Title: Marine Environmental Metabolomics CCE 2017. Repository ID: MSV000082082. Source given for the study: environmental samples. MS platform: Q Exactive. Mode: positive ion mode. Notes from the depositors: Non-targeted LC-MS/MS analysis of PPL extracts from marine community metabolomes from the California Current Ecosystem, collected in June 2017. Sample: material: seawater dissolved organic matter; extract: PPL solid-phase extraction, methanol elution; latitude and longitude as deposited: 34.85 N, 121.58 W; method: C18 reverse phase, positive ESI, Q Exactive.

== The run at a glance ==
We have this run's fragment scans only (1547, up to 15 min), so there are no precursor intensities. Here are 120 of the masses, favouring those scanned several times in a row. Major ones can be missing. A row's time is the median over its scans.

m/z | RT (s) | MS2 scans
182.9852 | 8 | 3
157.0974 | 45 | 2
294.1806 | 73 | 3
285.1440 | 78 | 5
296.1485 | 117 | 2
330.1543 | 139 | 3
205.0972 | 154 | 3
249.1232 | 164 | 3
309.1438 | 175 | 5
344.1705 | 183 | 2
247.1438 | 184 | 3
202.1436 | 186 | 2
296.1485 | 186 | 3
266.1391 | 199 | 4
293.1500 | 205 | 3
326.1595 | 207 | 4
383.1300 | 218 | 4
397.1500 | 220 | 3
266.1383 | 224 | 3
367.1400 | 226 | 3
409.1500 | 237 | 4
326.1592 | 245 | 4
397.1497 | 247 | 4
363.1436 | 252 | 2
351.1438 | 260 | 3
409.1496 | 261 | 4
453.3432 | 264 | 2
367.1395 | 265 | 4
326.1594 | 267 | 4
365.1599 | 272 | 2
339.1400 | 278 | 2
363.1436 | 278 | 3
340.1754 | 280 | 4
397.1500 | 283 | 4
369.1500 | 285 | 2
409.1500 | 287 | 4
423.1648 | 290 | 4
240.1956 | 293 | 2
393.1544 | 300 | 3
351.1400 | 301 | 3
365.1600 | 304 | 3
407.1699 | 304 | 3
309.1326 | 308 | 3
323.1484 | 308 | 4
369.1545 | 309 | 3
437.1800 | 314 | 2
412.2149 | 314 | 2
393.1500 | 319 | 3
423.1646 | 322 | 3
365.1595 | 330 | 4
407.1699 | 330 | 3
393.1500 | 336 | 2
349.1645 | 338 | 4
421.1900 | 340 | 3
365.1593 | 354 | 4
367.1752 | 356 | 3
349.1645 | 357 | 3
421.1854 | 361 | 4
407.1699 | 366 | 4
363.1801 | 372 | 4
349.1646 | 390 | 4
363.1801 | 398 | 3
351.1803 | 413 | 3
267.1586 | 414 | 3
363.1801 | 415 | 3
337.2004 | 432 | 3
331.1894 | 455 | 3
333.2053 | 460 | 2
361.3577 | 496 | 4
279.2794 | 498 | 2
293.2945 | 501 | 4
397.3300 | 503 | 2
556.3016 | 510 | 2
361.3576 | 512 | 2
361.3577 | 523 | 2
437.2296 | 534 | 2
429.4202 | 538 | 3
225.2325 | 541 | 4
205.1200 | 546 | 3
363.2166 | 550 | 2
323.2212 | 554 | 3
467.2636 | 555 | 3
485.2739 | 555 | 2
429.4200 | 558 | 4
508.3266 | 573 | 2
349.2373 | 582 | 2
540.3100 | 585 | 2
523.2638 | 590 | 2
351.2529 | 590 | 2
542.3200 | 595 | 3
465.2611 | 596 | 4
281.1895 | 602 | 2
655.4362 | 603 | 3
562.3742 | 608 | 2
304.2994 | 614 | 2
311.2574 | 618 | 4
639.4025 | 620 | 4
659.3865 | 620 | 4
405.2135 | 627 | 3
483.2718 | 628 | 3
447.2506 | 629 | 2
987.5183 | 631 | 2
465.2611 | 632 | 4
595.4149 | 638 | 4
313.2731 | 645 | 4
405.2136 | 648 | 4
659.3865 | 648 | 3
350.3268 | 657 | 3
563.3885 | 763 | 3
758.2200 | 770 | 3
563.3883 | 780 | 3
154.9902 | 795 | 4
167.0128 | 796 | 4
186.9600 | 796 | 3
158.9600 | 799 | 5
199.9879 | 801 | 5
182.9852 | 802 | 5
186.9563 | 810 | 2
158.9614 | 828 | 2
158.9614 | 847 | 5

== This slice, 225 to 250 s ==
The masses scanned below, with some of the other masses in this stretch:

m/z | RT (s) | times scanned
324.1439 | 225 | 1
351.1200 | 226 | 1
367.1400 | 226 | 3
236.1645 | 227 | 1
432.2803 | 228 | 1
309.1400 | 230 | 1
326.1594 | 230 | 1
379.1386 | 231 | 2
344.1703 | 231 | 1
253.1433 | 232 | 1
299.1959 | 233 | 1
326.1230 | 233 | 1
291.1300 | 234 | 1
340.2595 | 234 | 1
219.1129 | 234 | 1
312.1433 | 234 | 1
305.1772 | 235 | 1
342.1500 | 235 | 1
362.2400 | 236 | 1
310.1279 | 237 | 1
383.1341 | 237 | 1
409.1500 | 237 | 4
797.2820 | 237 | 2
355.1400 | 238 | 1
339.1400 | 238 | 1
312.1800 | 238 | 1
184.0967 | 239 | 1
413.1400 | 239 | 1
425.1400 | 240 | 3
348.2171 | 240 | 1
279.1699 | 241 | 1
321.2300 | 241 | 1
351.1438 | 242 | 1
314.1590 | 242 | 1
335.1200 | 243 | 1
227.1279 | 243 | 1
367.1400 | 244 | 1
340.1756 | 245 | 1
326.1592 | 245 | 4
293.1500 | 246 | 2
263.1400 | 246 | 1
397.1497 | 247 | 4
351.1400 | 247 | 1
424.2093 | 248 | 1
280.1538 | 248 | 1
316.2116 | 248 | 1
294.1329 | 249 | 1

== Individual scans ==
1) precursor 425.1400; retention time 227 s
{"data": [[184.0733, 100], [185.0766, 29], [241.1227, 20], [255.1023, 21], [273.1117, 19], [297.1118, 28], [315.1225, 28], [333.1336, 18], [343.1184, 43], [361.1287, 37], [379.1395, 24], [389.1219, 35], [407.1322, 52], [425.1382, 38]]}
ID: Likely calcium adduct ion: CaC15H31NO8S+. A better scan would help confirm this.

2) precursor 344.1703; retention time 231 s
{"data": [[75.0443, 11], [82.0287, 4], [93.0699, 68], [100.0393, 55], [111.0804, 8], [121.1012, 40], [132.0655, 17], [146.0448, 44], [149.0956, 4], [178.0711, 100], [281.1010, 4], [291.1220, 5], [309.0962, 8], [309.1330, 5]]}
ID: C16H26NO7+; most likely C16H25NO7 as [M+H]+. No structure assigned.
Peak assignments: 309.1330: C16H21O6+ (H2O + NH3 lost); 291.1220: C16H19O5+ (2 H2O + NH3 lost); 178.0711: C6H12NO5+; 149.0956: C10H13O+; 146.0448: C5H8NO4+; 132.0655: C5H10NO3+; 121.1012: C9H13+; 111.0804: C7H11O+; 100.0393: C4H6NO2+; 93.0699: C7H9+; 82.0287: C4H4NO+; 75.0443: C3H7O2+
Candidates for C16H25NO7 [M+H]+, with the chance of each: COC(=O)CC(O)C(NCC=C(C)CCC=C(C)C(=O)O)C(=O)O (in silico) (11%); other (89%)

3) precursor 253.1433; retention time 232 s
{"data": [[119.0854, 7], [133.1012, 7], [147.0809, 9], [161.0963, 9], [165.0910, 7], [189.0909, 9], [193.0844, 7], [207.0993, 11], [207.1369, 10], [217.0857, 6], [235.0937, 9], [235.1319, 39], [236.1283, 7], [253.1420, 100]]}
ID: Ion formula C14H21O4+; adduct and structure open.
Peak assignments: 253.1420: C14H21O4+ (precursor); 235.1319: C14H19O3+ (H2O lost); 189.0909: C12H13O2+; 165.0910: C10H13O2+ (C4H8O2 lost); 161.0963: C11H13O+ (C3H8O3 lost); 147.0809: C10H11O+; 119.0854: C9H11+

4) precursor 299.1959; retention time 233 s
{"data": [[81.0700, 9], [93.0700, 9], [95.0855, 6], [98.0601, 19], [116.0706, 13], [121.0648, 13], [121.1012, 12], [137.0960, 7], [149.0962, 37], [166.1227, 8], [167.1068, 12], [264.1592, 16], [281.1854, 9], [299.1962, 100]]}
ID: Formula only (level 4): C15H26N2O4, [M+H]+.
Peak assignments: 299.1962: C15H27N2O4+ (precursor); 281.1854: C15H25N2O3+ (H2O lost); 264.1592: C15H22NO3+ (H2O + NH3 lost); 167.1068: C10H15O2+; 166.1227: C10H16NO+; 149.0962: C10H13O+; 137.0960: C9H13O+; 121.1012: C9H13+; 121.0648: C8H9O+; 116.0706: C5H10NO2+; 98.0601: C5H8NO+; 95.0855: C7H11+; 93.0700: C7H9+; 81.0700: C6H9+

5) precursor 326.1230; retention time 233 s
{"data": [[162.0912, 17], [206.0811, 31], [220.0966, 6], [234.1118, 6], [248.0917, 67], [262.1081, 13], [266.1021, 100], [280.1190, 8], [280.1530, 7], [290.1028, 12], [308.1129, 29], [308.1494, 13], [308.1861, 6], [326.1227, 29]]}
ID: [M+H]+ of C15H19NO7; a weak lead is O=C(O)CCCC(NC(Cc1ccc(O)cc1)C(=O)O)C(=O)O or something close to it.
Peak assignments: 326.1227: C15H20NO7+ (precursor); 308.1129: C15H18NO6+ (H2O lost); 290.1028: C15H16NO5+ (2 H2O lost); 280.1190: C14H18NO5+ (CH2O2 lost); 266.1021: C13H16NO5+ (C2H4O2 lost); 262.1081: C14H16NO4+ (CH2O2 + H2O lost); 248.0917: C13H14NO4+ (C2H6O3 lost); 234.1118: C13H16NO3+ (C2H4O4 lost); 220.0966: C12H14NO3+; 206.0811: C11H12NO3+; 162.0912: C10H12NO+
Candidates for C15H19NO7 [M+H]+, with the chance of each: O=C(O)CCCC(NC(Cc1ccc(O)cc1)C(=O)O)C(=O)O (28%); CC(=O)OC(C)C(NC(Cc1ccc(O)cc1)C(=O)O)C(=O)O (18%); other (54%)

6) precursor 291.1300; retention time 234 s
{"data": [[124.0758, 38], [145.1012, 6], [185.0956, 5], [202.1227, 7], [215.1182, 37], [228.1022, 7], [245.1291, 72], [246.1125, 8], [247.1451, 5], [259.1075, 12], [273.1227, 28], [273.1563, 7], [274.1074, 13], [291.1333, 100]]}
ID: Small ions: 124.0758 C7H10NO+. Formula: undetermined. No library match.

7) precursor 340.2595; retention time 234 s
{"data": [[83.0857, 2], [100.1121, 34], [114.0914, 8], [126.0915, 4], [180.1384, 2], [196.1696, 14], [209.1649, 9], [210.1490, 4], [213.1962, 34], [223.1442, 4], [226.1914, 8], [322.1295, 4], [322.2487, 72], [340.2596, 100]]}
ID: C18H34N3O3+; most likely C18H33N3O3 as [M+H]+. No structure assigned.
Peak assignments: 340.2596: C18H34N3O3+ (precursor); 322.2487: C18H32N3O2+ (H2O lost); 226.1914: C12H24N3O+; 223.1442: C12H19N2O2+; 213.1962: C12H25N2O+; 210.1490: C12H20NO2+; 209.1649: C12H21N2O+; 196.1696: C12H22NO+; 126.0915: C7H12NO+; 114.0914: C6H12NO+; 100.1121: C6H14N+
Candidates for C18H33N3O3 [M+H]+, with the chance of each: O=C1CCCCCNC(=O)CCCCC(=O)NCCCCCCN1 (in silico) (17%); O=C1CCCCCNC(=O)CCCCCNC(=O)CCCCCN1 (12%); other (71%)

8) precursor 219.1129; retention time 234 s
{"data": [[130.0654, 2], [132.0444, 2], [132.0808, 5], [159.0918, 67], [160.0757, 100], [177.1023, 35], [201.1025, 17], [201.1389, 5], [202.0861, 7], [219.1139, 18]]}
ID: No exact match. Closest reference: C5:0 Serotonin, CCCCC(=O)NCCc1c[nH]c2ccc(O)cc12 ([M+H]+ 261.1598), shifted by -42.0470 (-C3H6). Likely C12H14N2O2, observed as [M+H]+. The scaffold is a hypothesis.
Peak assignments: 219.1139: C12H15N2O2+ (precursor); 202.0861: C12H12NO2+ (NH3 lost); 201.1025: C12H13N2O+ (H2O lost); 177.1023: C10H13N2O+ (C2H2O lost); 160.0757: C10H10NO+ (C2H5NO lost); 159.0918: C10H11N2+ (C2H4O2 lost); 132.0808: C9H10N+ (C3H5NO2 lost); 132.0444: C8H6NO+ (C4H9NO lost)

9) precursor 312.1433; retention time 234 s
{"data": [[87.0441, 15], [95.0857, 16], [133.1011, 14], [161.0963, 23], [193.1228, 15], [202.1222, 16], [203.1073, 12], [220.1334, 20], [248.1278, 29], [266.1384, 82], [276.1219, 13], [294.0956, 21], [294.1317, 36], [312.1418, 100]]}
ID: Mass differences fit 2 H2O to 276.1219, CH2O2 to 266.1384, CH2O2 + H2O to 248.1278. Small ions: 95.0857 C7H11+, 87.0441 C4H7O2+. Formula: undetermined. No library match.

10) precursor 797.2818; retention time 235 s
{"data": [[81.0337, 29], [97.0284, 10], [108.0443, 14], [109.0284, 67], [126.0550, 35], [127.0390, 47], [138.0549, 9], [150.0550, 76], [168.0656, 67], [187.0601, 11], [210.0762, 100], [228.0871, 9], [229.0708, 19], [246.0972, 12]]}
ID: Best ion formula, uncertain: C32H49N2O21+.
Peak assignments: 246.0972: C10H16NO6+; 229.0708: C10H13O6+; 228.0871: C10H14NO5+; 210.0762: C10H12NO4+; 187.0601: C8H11O5+; 168.0656: C8H10NO3+; 150.0550: C8H8NO2+; 138.0549: C7H8NO2+; 127.0390: C6H7O3+; 126.0550: C6H8NO2+; 109.0284: C6H5O2+; 108.0443: C6H6NO+; 97.0284: C5H5O2+; 81.0337: C5H5O+

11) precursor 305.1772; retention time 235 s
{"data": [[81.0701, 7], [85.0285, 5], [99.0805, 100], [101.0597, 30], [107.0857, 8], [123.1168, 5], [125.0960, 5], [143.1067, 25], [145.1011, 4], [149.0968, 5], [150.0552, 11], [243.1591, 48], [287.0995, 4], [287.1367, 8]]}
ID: Small ions: 143.1067 C8H15O2+, 125.0960 C8H13O+, 123.1168 C9H15+, 107.0857 C8H11+, 101.0597 C5H9O2+, 99.0805 C6H11O+, 81.0701 C6H9+. Formula candidates: C15H29O4S+ 0.49. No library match.

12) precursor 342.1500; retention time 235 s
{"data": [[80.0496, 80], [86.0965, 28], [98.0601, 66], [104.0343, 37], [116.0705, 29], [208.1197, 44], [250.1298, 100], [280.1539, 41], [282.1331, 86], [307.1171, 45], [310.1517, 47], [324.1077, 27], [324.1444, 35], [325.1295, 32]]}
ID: Likely calcium adduct ion: CaC11H30N2O5S+.

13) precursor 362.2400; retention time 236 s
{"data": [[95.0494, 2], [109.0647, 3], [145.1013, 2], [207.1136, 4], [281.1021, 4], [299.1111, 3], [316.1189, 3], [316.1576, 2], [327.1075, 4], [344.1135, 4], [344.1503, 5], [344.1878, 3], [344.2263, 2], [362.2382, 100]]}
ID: Appears at about the same time as scan 7, and together they fit one molecule, C18H33N3O3, as [M+H]+ there and [M+Na]+ here. Without that clue: Small ions: 109.0647 C7H9O+, 95.0494 C6H7O+. Formula: undetermined. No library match.

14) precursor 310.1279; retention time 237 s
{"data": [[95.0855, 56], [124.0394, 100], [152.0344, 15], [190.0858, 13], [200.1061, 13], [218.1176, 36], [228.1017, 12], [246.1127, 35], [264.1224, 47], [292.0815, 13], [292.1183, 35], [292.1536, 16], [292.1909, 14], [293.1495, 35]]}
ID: Likely calcium adduct ion: CaC12H25NO4Na+.

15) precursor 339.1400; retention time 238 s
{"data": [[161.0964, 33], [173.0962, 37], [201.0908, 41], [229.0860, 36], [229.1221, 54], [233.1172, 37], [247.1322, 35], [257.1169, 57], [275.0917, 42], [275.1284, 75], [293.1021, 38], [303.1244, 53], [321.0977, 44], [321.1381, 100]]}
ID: Likely calcium adduct ion: CaC17H28O2Cl+.

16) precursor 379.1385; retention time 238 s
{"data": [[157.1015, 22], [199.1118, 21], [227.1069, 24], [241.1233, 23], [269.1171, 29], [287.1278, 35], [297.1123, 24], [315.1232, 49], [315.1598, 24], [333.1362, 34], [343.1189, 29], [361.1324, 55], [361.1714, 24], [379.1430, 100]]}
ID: Mass differences fit 2 H2O to 343.1189, CH2O2 + H2O to 315.1232. Small ions: 157.1015 C12H13+. Formula: undetermined. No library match.

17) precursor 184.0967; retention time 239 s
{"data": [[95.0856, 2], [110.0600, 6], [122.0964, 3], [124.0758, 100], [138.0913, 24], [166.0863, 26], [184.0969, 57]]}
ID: C9H14NO3+; most likely C9H13NO3 as [M+H]+. No structure assigned.
Peak assignments: 184.0969: C9H14NO3+ (precursor); 166.0863: C9H12NO2+ (H2O lost); 138.0913: C8H12NO+ (CH2O2 lost); 124.0758: C7H10NO+ (C2H4O2 lost); 110.0600: C6H8NO+ (C3H6O2 lost)
Candidates for C9H13NO3 [M+H]+, with the chance of each: CC1(C)OC(=O)C2C(=O)NCCC21 (7%); O=C(O)CC12CCCN1C(=O)CC2 (in silico) (4%); other (89%)

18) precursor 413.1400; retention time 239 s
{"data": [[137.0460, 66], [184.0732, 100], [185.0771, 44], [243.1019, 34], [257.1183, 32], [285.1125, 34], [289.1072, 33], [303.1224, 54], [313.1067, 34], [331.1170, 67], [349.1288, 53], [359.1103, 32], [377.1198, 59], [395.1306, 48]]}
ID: Likely calcium adduct ion: CaC14H31NO8S+. A better scan would help confirm this.

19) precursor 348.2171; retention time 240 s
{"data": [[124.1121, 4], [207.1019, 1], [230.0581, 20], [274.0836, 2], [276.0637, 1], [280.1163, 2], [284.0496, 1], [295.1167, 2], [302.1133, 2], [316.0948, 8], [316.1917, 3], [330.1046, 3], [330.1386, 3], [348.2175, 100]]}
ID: Best ion formula, uncertain: C20H30NO4+. A better scan would help confirm this.

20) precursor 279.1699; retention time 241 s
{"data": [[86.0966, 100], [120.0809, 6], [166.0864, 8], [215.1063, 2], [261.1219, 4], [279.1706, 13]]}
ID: [M+H]+ of C15H22N2O3; a weak lead is H-Leu-Phe-OH, CC(C)CC(N)C(=O)NC(Cc1ccccc1)C(=O)O or something close to it. Likely class: Carboxylic acids and derivatives.
Peak assignments: 279.1706: C15H23N2O3+ (precursor); 166.0864: C9H12NO2+; 120.0809: C8H10N+; 86.0966: C5H12N+
Candidates for C15H22N2O3 [M+H]+, with the chance of each: H-Leu-Phe-OH, CC(C)CC(N)C(=O)NC(Cc1ccccc1)C(=O)O (27%); H-Ile-Phe, CCC(C)C(N)C(=O)NC(Cc1ccccc1)C(=O)O (7%); other (66%)

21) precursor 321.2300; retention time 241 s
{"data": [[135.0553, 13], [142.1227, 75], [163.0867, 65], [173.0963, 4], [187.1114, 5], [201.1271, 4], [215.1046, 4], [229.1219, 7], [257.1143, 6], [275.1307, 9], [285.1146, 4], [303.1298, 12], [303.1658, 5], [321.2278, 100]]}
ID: Small ions: 142.1227 C8H16NO+. Formula candidates: C15H34N2O3P+ 0.29. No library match.

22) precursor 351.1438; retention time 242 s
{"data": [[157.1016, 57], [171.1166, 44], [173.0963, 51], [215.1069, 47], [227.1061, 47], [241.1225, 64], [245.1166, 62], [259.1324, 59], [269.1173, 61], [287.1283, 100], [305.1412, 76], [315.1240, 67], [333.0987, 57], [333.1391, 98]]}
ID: Mass differences fit 2 H2O to 315.1240, CH2O2 + H2O to 287.1283. Small ions: 171.1166 C13H15+, 157.1016 C12H13+. Formula: undetermined. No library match.

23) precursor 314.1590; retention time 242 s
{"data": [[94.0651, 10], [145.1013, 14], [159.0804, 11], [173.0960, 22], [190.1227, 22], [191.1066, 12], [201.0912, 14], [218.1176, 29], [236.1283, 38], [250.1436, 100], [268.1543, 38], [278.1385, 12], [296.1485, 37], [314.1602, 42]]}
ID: C15H24NO6+; most likely C15H23NO6 as [M+H]+. No structure assigned.
Peak assignments: 314.1602: C15H24NO6+ (precursor); 296.1485: C15H22NO5+ (H2O lost); 278.1385: C15H20NO4+ (2 H2O lost); 268.1543: C14H22NO4+ (CH2O2 lost); 250.1436: C14H20NO3+ (CH2O2 + H2O lost); 236.1283: C13H18NO3+ (C2H6O3 lost); 218.1176: C13H16NO2+; 201.0912: C13H13O2+; 191.1066: C12H15O2+; 190.1227: C12H16NO+; 173.0960: C12H13O+; 159.0804: C11H11O+; 94.0651: C6H8N+

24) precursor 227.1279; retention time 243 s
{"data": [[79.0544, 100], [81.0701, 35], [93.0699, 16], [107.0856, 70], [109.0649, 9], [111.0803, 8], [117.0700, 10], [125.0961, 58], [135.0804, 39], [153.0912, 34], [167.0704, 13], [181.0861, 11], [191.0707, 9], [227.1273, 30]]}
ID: Ion formula C12H19O4+; adduct and structure open.
Peak assignments: 227.1273: C12H19O4+ (precursor); 181.0861: C10H13O3+ (C2H6O lost); 167.0704: C9H11O3+ (C3H8O lost); 153.0912: C9H13O2+ (C3H6O2 lost); 135.0804: C9H11O+ (C3H8O3 lost); 125.0961: C8H13O+; 117.0700: C9H9+; 111.0803: C7H11O+; 109.0649: C7H9O+; 107.0856: C8H11+; 93.0699: C7H9+; 81.0701: C6H9+; 79.0544: C6H7+

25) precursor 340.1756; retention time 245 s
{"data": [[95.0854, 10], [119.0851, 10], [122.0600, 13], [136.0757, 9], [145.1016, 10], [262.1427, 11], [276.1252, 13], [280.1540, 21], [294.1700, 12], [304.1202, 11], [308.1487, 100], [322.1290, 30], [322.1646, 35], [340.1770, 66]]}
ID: Ion formula C17H26NO6+; adduct and structure open.
Peak assignments: 340.1770: C17H26NO6+ (precursor); 322.1646: C17H24NO5+ (H2O lost); 308.1487: C16H22NO5+ (CH4O lost); 294.1700: C16H24NO4+ (CH2O2 lost); 280.1540: C15H22NO4+ (C2H4O2 lost); 262.1427: C15H20NO3+ (C2H6O3 lost); 136.0757: C8H10NO+; 122.0600: C7H8NO+; 119.0851: C9H11+; 95.0854: C7H11+

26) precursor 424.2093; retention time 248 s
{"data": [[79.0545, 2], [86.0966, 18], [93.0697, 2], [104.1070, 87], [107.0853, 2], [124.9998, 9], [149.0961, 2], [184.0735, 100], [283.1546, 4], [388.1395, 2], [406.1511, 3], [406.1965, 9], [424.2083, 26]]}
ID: C18H35NO8P+; most likely C18H34NO8P as [M+H]+. No structure assigned. Likely class: Glycerophospholipids.
Peak assignments: 424.2083: C18H35NO8P+ (precursor); 283.1546: C15H23O5+; 184.0735: C5H15NO4P+; 124.9998: C2H6O4P+; 104.1070: C5H14NO+; 86.0966: C5H12N+

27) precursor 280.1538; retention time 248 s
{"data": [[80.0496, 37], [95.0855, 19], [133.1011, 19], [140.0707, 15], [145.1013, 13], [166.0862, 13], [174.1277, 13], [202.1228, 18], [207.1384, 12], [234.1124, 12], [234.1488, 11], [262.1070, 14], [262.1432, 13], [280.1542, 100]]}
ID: Ion formula C15H22NO4+; adduct and structure open.
Peak assignments: 280.1542: C15H22NO4+ (precursor); 262.1432: C15H20NO3+ (H2O lost); 234.1488: C14H20NO2+ (CH2O2 lost); 234.1124: C13H16NO3+ (C2H6O lost); 207.1384: C13H19O2+ (C2H3NO2 lost); 202.1228: C13H16NO+ (C2H6O3 lost); 174.1277: C12H16N+; 166.0862: C9H12NO2+; 140.0707: C7H10NO2+; 95.0855: C7H11+; 80.0496: C5H6N+

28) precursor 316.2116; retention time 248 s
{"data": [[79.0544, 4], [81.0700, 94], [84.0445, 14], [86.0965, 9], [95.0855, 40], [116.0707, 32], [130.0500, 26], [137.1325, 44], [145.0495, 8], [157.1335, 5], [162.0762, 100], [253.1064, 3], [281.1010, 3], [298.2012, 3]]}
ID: C16H30NO5+; most likely C16H29NO5 as [M+H]+. No structure assigned.
Peak assignments: 162.0762: C6H12NO4+; 145.0495: C6H9O4+; 137.1325: C10H17+; 130.0500: C5H8NO3+; 116.0707: C5H10NO2+; 95.0855: C7H11+; 86.0965: C5H12N+; 84.0445: C4H6NO+; 81.0700: C6H9+; 79.0544: C6H7+

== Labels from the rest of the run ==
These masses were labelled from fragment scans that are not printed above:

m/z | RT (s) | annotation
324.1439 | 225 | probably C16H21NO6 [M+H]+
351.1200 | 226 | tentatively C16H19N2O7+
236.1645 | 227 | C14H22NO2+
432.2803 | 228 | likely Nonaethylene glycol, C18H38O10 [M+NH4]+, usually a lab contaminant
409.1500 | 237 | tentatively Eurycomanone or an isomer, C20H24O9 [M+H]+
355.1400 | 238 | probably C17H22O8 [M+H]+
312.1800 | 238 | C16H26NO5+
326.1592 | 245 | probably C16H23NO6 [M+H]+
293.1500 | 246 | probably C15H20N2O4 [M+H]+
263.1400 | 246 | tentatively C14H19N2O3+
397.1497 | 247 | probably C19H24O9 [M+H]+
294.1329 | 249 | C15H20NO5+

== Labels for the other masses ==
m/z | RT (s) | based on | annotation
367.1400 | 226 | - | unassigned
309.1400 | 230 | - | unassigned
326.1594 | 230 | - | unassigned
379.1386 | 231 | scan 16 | unassigned
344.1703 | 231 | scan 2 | probably C16H25NO7 [M+H]+
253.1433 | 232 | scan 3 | C14H21O4+
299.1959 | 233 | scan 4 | probably C15H26N2O4 [M+H]+
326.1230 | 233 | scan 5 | tentatively O=C(O)CCCC(NC(Cc1ccc(O)cc1)C(=O)O)C(=O)O or an isomer, C15H19NO7 [M+H]+
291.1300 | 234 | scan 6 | unassigned
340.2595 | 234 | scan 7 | probably C18H33N3O3 [M+H]+
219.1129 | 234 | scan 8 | probably C12H14N2O2 [M+H]+
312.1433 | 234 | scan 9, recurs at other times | unassigned (perhaps background, or a peak's tail)
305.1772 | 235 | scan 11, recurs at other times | unassigned (perhaps background, or a peak's tail)
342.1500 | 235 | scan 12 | probably a calcium adduct ion
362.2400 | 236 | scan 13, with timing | probably [M+Na]+ of the molecule that gives 340.2595 (C18H33N3O3)
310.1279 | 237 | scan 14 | probably a calcium adduct ion
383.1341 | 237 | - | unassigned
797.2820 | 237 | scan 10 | tentatively C32H49N2O21+
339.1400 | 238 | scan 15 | probably a calcium adduct ion
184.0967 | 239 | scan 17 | probably C9H13NO3 [M+H]+
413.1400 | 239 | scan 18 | probably a calcium adduct ion
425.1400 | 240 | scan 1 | probably a calcium adduct ion
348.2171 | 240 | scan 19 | tentatively C20H30NO4+
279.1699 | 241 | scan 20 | tentatively H-Leu-Phe-OH or an isomer, C15H22N2O3 [M+H]+
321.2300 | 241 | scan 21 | unassigned
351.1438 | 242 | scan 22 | unassigned
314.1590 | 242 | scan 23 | probably C15H23NO6 [M+H]+
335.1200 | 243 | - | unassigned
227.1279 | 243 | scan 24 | C12H19O4+
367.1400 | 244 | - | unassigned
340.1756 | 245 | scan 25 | C17H26NO6+
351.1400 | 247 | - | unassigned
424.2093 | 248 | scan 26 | probably C18H34NO8P [M+H]+
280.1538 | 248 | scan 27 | C15H22NO4+
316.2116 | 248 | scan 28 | probably C16H29NO5 [M+H]+

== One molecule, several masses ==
- At 234 s, 2 masses probably come from one molecule, C18H33N3O3: 340.2595 [M+H]+ and 362.2400 [M+Na]+.